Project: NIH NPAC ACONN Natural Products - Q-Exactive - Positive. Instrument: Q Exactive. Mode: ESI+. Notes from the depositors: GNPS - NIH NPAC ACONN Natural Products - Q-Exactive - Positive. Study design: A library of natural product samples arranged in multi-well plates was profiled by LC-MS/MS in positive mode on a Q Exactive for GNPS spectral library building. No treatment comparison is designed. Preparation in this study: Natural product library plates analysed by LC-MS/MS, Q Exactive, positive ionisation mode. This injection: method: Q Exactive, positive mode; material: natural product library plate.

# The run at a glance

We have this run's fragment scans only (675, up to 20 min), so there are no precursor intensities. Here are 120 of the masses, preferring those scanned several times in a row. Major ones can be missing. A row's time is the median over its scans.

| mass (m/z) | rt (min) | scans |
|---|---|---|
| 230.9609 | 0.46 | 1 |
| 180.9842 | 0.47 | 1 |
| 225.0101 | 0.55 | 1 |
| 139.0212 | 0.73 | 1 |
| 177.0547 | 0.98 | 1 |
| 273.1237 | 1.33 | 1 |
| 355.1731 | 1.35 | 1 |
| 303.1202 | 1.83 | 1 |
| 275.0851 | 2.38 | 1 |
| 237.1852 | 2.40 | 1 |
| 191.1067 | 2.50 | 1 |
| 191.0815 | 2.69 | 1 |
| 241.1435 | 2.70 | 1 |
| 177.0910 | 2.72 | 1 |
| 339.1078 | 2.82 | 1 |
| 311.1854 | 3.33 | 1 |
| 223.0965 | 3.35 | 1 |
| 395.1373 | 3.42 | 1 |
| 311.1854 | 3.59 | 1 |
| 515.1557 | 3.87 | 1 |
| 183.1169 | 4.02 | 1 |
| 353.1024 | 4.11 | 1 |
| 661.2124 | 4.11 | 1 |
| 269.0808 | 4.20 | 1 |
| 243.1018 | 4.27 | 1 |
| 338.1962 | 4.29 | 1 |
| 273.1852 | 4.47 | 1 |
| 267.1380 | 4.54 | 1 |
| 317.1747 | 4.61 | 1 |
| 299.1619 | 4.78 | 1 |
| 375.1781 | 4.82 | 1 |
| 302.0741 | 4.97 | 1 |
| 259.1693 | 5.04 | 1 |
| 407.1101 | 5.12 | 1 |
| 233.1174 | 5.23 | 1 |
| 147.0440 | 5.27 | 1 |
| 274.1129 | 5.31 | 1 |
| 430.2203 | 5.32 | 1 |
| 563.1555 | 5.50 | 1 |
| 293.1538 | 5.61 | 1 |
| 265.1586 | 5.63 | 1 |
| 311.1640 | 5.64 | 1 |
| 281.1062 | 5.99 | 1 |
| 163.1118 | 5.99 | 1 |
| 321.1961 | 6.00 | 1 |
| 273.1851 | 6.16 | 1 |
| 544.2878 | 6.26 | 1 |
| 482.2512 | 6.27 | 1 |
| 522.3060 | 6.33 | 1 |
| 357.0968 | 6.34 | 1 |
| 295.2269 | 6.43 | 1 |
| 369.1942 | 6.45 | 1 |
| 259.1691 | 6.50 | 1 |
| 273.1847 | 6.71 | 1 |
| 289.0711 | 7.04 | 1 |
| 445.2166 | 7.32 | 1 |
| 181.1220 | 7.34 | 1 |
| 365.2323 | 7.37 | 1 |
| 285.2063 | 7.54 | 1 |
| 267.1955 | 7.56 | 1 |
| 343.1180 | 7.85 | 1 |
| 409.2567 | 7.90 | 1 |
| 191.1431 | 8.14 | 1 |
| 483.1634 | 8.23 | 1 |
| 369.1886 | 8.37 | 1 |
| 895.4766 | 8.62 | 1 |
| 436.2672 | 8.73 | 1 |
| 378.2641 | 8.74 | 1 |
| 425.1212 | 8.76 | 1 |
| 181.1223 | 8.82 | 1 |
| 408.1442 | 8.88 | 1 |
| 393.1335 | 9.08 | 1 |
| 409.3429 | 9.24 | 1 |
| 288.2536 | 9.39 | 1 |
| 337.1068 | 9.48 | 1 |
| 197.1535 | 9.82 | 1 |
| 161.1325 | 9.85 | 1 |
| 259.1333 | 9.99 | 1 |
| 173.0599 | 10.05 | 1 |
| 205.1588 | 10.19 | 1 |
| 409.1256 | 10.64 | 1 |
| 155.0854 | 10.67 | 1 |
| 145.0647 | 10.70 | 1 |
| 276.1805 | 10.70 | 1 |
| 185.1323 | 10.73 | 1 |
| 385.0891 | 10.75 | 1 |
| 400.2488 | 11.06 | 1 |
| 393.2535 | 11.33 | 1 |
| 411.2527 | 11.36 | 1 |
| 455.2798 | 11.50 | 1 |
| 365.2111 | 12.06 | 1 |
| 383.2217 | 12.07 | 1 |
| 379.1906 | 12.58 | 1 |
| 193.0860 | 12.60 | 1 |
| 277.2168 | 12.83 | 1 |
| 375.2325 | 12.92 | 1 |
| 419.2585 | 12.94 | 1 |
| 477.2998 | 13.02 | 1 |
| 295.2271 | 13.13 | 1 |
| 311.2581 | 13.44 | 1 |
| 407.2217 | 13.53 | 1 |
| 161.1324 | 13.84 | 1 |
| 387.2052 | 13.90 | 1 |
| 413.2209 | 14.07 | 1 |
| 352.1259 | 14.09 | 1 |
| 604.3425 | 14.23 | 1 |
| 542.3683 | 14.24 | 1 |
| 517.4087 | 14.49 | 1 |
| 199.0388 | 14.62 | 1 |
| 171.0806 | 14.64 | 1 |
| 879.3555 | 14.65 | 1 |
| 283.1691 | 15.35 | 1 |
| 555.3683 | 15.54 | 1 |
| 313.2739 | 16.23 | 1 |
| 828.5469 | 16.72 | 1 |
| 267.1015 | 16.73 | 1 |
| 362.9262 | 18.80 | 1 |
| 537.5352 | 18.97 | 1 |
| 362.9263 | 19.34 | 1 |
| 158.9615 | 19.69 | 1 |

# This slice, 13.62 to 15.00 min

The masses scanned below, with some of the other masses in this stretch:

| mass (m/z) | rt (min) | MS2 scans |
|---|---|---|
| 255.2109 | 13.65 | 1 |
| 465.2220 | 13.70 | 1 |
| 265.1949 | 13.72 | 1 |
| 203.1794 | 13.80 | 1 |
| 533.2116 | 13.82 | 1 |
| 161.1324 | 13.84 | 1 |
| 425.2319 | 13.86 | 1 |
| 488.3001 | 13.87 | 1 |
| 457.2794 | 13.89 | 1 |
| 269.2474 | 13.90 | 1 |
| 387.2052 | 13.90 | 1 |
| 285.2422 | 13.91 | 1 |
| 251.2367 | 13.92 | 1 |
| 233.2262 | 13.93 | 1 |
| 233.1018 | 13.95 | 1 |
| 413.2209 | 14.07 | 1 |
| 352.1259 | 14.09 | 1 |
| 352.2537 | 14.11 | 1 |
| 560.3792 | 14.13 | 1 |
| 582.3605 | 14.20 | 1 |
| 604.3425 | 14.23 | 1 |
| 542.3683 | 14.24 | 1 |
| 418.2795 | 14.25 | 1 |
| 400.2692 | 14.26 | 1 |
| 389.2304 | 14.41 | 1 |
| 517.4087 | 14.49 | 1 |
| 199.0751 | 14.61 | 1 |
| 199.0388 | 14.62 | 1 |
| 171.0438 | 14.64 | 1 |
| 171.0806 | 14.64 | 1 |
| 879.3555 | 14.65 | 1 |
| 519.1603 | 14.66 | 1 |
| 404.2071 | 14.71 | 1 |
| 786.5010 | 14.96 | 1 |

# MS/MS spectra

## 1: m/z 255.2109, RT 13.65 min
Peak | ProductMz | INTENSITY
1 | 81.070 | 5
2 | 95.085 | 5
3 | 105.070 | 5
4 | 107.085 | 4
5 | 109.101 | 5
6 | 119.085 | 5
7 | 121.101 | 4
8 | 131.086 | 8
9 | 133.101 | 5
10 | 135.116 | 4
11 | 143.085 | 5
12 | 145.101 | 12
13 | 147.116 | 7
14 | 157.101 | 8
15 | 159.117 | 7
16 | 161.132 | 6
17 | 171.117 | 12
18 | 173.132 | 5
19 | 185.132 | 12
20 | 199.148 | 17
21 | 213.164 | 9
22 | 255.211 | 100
Fragment formulas: 213.164 C16H21+, 199.148 C15H19+, 185.132 C14H17+, 171.117 C13H15+, 145.101 C11H13+, 131.086 C10H11+. Ion formula C19H27+; adduct and structure open. (p = 1.00)

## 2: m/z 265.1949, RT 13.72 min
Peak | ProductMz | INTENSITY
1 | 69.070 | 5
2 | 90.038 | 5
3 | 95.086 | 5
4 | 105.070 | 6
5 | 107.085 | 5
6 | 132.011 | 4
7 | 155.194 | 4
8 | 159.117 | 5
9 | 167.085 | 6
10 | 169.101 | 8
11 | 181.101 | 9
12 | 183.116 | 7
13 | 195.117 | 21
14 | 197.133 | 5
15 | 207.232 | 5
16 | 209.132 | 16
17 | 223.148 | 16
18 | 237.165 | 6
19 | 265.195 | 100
Peaks explained: 209.132 C16H17+, 195.117 C15H15+. Ion formula C20H25+; adduct and structure open. (p = 0.99)

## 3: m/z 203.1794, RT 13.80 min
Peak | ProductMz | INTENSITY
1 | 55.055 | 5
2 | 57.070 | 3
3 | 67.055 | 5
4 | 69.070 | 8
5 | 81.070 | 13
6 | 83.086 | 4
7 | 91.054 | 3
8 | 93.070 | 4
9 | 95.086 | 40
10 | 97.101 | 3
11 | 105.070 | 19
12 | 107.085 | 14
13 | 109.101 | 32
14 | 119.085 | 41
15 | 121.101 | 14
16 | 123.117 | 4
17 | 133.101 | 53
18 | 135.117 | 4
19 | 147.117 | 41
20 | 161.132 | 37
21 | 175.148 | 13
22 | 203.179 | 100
Assigned ions: 147.117 C11H15+, 133.101 C10H13+, 119.085 C9H11+. Ion formula C15H23+; adduct and structure open. (p = 1.00)

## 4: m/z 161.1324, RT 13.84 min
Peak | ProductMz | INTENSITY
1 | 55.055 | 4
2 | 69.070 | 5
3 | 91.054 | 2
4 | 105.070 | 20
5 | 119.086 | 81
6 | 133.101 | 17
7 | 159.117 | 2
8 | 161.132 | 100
Assigned product ions: 133.101 C10H13+, 119.086 C9H11+, 105.070 C8H9+, 69.070 C5H9+. Ion formula C12H17+; adduct and structure open. (p = 1.00)

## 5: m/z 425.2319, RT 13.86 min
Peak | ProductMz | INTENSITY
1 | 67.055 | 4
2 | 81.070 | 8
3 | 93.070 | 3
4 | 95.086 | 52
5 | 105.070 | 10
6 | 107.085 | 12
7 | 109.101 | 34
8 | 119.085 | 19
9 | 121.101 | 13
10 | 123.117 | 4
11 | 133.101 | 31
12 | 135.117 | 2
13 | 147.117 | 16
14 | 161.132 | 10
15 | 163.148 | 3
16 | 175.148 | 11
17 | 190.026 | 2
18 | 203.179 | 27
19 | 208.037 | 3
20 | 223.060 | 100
Fragments: 223.060 C11H11O5+, 203.179 C15H23+, 133.101 C10H13+, 119.085 C9H11+, 109.101 C8H13+, 95.086 C7H11+. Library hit: COc1cc2ccc(=O)oc2c(OC)c1OCC1C(C)=CCC2C(C)(C)C(O)CCC12C; C26H34O6; [M+H-H2O]+. Belongs to Phenylpropanoids and polyketides > Coumarins and derivatives.

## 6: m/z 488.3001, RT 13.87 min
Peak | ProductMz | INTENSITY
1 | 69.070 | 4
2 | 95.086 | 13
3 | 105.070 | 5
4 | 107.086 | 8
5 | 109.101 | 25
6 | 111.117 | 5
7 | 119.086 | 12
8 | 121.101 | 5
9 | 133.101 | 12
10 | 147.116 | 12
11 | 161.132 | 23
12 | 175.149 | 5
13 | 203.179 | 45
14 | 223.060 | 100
Candidate ion formulas, none certain: C28H42NO6+ 0.82. Under C28H42NO6+: peaks explained: 223.060 C11H11O5+, 203.179 C15H23+, 161.132 C12H17+, 109.101 C8H13+.

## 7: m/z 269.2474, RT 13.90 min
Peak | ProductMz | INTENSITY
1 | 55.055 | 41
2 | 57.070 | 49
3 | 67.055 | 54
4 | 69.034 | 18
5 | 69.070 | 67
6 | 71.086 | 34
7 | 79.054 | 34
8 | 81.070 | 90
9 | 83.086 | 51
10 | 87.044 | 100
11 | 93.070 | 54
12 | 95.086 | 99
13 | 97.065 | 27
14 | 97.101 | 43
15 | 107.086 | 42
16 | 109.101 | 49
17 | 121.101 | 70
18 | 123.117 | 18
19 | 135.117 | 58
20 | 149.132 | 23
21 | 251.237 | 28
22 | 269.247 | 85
Fragment formulas: 95.086 C7H11+, 87.044 C4H7O2+. Ion formula C17H33O2+; adduct and structure open. (p = 1.00)

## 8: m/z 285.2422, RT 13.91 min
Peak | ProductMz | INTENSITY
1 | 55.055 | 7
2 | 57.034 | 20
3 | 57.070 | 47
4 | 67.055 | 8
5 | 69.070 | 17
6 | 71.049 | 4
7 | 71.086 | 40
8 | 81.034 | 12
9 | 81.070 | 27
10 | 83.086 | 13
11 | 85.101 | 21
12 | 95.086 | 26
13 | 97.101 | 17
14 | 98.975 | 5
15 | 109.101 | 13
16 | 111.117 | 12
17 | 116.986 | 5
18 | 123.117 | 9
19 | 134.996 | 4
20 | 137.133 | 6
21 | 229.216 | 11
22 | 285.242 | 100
Fragment formulas: 71.086 C5H11+, 57.070 C4H9+. [M+H-H2O]+ of MG 14:0, C17H34O4; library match, given at the level the spectrum supports.

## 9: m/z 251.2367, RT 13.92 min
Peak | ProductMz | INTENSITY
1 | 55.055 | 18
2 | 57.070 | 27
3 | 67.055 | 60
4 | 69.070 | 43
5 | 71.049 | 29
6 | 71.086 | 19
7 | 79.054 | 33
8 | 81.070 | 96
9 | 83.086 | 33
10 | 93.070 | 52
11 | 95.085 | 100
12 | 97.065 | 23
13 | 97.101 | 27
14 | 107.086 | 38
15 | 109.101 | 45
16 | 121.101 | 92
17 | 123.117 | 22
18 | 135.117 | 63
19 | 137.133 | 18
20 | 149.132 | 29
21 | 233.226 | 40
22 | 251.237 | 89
Assigned ions: 135.117 C10H15+, 121.101 C9H13+, 95.085 C7H11+, 93.070 C7H9+, 81.070 C6H9+, 67.055 C5H7+. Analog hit: FA 18:1 | [M+H-H2O]+ | delta -14.0157 | -CH2. That gives C17H31O+.

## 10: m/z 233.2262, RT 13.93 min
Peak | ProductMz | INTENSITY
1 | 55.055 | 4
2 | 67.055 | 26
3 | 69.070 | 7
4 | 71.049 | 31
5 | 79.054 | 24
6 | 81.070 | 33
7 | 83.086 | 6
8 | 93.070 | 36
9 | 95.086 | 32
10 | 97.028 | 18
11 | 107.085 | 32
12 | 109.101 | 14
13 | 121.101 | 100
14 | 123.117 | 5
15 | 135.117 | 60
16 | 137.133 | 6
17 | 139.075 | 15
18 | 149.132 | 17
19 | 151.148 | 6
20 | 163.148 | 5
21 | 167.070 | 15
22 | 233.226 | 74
Fragment formulas: 135.117 C10H15+, 121.101 C9H13+, 107.085 C8H11+, 95.086 C7H11+, 93.070 C7H9+, 81.070 C6H9+. Ion formula C17H29+; adduct and structure open. (p = 1.00).
Candidates for C17H30O [M+H-H2O]+, with the chance of each:
- 0.11 heptadeca-7,9,12-trien-6-ol, CCCCC=CCC=CC=CC(O)CCCCC
- 0.04 C=CCCCCCC(O)C=CC=CCCCCC (in silico)
- 0.85 not listed

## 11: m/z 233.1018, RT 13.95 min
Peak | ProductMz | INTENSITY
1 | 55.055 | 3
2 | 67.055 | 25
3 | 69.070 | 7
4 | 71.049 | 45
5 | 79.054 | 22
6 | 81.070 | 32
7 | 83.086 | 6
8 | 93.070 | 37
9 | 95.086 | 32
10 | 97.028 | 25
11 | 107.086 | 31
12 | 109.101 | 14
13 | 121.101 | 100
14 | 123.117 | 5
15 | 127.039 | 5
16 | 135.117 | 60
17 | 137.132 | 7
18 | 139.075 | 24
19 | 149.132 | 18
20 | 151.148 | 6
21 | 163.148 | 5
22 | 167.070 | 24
Fragments: 121.101 C9H13+, 93.070 C7H9+, 71.049 C4H7O+. Ion formula probably C10H17O6+. (p = 0.58)

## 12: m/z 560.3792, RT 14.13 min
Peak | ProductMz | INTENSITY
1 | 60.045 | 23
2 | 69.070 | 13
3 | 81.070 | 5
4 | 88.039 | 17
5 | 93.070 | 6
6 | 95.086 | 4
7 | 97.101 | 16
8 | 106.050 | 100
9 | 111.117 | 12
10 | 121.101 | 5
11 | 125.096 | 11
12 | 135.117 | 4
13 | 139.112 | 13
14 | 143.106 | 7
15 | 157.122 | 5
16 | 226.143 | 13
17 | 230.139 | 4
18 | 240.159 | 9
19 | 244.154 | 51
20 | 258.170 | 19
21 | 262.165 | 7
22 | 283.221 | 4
Level 2: 3-hydroxy-2-[3-[3-(3-hydroxy-6-methylheptanoyl)oxy-6-methylheptanoyl]oxy-8-methylnonanoyl]amino]propanoic acid | C29H53NO9 | [M+H]+ | CC(C)CCCCC(CC(=O)NC(CO)C(=O)O)OC(=O)CC(CCC(C)C)OC(=O)CC(O)CCC(C)C. Belongs to Organic acids and derivatives > Carboxylic acids and derivatives.

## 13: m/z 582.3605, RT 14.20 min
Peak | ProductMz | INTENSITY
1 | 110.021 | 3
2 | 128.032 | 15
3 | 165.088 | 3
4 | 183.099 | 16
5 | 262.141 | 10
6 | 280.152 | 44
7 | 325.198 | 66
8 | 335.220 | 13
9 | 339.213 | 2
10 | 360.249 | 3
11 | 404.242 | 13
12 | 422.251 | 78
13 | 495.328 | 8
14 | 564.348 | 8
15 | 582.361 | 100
Elutes with scan 12, and the two masses fit one molecule, C29H53NO9, as [M+H]+ there and [M+Na]+ here. Assigned product ions: 422.251 C21H37NNaO6+, 325.198 C16H30NaO5+, 280.152 C13H23NNaO4+, 183.099 C8H16NaO3+. Level 2: 3-hydroxy-2-[3-[3-(3-hydroxy-6-methylheptanoyl)oxy-6-methylheptanoyl]oxy-8-methylnonanoyl]amino]propanoic acid | C29H53NO9 | [M+Na]+ | CC(C)CCCCC(CC(=O)NC(CO)C(=O)O)OC(=O)CC(CCC(C)C)OC(=O)CC(O)CCC(C)C. Compound class: Organic acids and derivatives > Carboxylic acids and derivatives.

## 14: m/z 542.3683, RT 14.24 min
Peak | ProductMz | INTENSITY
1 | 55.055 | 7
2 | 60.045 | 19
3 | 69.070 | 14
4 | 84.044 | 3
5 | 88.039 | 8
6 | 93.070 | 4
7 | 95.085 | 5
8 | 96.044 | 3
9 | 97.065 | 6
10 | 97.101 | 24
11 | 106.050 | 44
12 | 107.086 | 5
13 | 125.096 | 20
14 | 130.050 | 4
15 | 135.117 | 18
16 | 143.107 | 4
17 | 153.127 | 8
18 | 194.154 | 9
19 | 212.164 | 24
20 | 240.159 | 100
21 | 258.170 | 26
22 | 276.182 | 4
Fragments: 258.170 C13H24NO4+, 240.159 C13H22NO3+, 106.050 C3H8NO3+. Ion formula C29H52NO8+; adduct and structure open. (p = 0.98) Likely class: Carboxylic acids and derivatives.

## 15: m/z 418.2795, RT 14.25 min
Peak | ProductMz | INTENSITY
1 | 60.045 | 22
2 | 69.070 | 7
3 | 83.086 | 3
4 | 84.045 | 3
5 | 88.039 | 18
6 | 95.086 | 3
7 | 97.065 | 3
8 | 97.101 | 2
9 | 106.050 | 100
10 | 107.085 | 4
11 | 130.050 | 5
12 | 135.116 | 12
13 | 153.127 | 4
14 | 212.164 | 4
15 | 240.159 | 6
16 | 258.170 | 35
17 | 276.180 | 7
Assigned product ions: 258.170 C13H24NO4+, 106.050 C3H8NO3+. Neutral formula C21H39NO7 ([M+H]+); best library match 3-hydroxy-2-[[3-(3-hydroxy-6-methylheptanoyl)oxy-8-methylnonanoyl]amino]propanoic acid, SMILES CC(C)CCCCC(CC(=O)NC(CO)C(=O)O)OC(=O)CC(O)CCC(C)C. Class: Organic acids and derivatives > Carboxylic acids and derivatives.

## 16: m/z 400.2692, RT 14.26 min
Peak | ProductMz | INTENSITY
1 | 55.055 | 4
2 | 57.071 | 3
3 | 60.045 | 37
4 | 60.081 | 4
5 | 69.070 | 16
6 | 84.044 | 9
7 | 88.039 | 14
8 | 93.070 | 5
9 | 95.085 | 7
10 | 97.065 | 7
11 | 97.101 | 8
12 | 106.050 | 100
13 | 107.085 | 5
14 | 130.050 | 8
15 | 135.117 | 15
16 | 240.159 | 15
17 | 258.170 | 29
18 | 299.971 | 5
Elutes with scan 15, and the two masses fit one molecule, C21H39NO7, as [M+H]+ there and [M+H-H2O]+ here. That would make the ion C21H38NO6+.

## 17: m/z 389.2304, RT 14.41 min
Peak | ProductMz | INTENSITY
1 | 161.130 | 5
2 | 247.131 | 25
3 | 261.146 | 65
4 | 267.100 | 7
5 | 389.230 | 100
Peaks explained: 261.146 C14H22NaO3+, 247.131 C13H20NaO3+. Ion formula C21H34NaO5+; adduct and structure open. (p = 0.94)

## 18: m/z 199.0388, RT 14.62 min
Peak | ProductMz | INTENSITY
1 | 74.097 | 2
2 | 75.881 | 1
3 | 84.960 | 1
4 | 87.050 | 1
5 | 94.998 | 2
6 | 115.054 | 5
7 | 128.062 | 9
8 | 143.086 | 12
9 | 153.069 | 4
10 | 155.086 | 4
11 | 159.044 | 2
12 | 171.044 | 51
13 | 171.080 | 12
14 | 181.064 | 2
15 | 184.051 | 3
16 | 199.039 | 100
Fragments: 171.044 C11H7O2+, 115.054 C9H7+. Ion formula probably C12H7O3+. (p = 0.60).
Candidates for C12H6O3 [M+H]+, with the chance of each:
- 0.07 Naphtho[1,2-b]furan-4,5-dione, O=C1C(=O)c2ccoc2-c2ccccc21
- 0.06 dibenzofuran-1,2-dione, O=C1C=Cc2oc3ccccc3c2C1=O
- 0.05 benzo[e][1]benzofuran-4,5-dione, O=C1C(=O)c2occc2-c2ccccc21
- 0.04 1,8-Naphthalic anhydride, O=C1OC(=O)c2cccc3cccc1c23
- 0.03 benzo[f][1]benzofuran-2,3-dione, O=C1Oc2cc3ccccc3cc2C1=O
- 0.75 not listed

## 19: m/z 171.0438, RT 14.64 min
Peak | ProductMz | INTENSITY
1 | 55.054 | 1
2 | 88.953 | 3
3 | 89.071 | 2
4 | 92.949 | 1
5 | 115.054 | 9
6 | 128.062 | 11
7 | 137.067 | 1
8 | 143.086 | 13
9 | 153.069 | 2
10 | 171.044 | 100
Ion formula C11H7O2+; adduct and structure open. May be an in-source fragment.

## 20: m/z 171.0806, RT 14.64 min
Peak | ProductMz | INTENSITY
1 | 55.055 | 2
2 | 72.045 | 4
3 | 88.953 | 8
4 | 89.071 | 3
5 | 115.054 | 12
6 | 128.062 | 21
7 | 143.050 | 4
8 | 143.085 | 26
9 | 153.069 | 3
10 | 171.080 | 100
Fragment formulas: 143.085 C11H11+, 115.054 C9H7+. Ion formula C12H11O+; adduct and structure open. (p = 1.00)

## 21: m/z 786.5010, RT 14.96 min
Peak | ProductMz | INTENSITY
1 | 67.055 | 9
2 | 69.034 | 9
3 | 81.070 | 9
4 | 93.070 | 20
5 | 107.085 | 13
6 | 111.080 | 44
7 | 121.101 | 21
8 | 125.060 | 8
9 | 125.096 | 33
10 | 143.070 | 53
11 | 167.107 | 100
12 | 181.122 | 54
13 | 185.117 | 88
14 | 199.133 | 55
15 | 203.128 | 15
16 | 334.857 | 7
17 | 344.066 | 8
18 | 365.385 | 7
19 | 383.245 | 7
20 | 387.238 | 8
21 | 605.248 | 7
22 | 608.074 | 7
Peaks explained: 185.117 C10H17O3+, 167.107 C10H15O2+. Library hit: O=C(OC(C)CC1CCC(C(C)C(=O)OC(C)CC2CCC(C(C)C(=O)OC(C)CC3CCC(C(C)C(=O)O)O3)O2)O1)C(C)C1CCC(CC(O)CC)O1; C41H68O13; [M+NH4]+. Compound class: Organic acids and derivatives > Carboxylic acids and derivatives.

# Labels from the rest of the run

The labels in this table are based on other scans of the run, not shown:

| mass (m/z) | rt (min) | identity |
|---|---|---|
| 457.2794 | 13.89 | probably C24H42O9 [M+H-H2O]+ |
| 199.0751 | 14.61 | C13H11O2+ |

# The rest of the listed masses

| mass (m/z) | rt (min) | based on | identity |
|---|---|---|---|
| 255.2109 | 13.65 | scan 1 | C19H27+ |
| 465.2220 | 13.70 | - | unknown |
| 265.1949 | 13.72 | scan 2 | C20H25+ |
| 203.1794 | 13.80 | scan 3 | C15H23+ |
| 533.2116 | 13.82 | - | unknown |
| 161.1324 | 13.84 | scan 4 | C12H17+ |
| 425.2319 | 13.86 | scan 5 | putatively COc1cc2ccc(=O)oc2c(OC)c1OCC1C(C)=CCC2C(C)(C)C(O)CCC12C, C26H34O6 [M+H-H2O]+ |
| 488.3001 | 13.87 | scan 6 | unknown |
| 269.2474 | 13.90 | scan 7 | C17H33O2+ |
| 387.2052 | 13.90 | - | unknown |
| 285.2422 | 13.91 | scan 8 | putatively MG 14:0, C17H34O4 [M+H-H2O]+ |
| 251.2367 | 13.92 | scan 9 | C17H31O+ |
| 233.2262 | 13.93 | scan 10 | C17H29+ |
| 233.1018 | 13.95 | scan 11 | tentatively C10H17O6+ |
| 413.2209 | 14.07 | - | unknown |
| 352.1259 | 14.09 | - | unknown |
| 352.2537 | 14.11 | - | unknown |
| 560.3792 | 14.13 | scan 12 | putatively 3-hydroxy-2-[3-[3-(3-hydroxy-6-methylheptanoyl)oxy-6-methylheptanoyl]oxy-8-methylnonanoyl]amino]propanoic acid, C29H53NO9 [M+H]+ |
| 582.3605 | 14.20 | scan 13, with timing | probably [M+Na]+ of the molecule that gives 560.3792 (C29H53NO9) |
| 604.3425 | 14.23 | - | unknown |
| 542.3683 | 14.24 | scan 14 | C29H52NO8+ |
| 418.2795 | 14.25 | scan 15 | putatively 3-hydroxy-2-[[3-(3-hydroxy-6-methylheptanoyl)oxy-8-methylnonanoyl]amino]propanoic acid, C21H39NO7 [M+H]+ |
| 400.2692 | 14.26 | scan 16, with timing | probably [M+H-H2O]+ of the molecule that gives 418.2795 (C21H39NO7) |
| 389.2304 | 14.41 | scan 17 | C21H34NaO5+ |
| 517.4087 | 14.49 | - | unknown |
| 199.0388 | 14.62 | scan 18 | tentatively C12H7O3+ |
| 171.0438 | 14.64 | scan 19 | probably C11H7O2+ |
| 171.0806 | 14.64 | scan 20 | C12H11O+ |
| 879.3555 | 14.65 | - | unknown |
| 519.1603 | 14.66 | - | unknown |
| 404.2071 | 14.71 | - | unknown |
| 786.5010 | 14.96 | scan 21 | putatively CCC(O)CC1CCC(C(C)C(=O)OC(C)CC2CCC(C(C)C(=O)OC(C)CC3CCC(C(C)C(=O)OC(C)CC4CCC(C(C)C(=O)O)O4)O3)O2)O1, C41H68O13 [M+NH4]+ |

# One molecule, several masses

- At 14.13 min, 2 masses probably come from one molecule, putatively 3-hydroxy-2-[3-[3-(3-hydroxy-6-methylheptanoyl)oxy-6-methylheptanoyl]oxy-8-methylnonanoyl]amino]propanoic acid (C29H53NO9): 560.3792 [M+H]+ and 582.3605 [M+Na]+.
- At 14.25 min, 2 masses probably come from one molecule, putatively 3-hydroxy-2-[[3-(3-hydroxy-6-methylheptanoyl)oxy-8-methylnonanoyl]amino]propanoic acid (C21H39NO7): 418.2795 [M+H]+ and 400.2692 [M+H-H2O]+.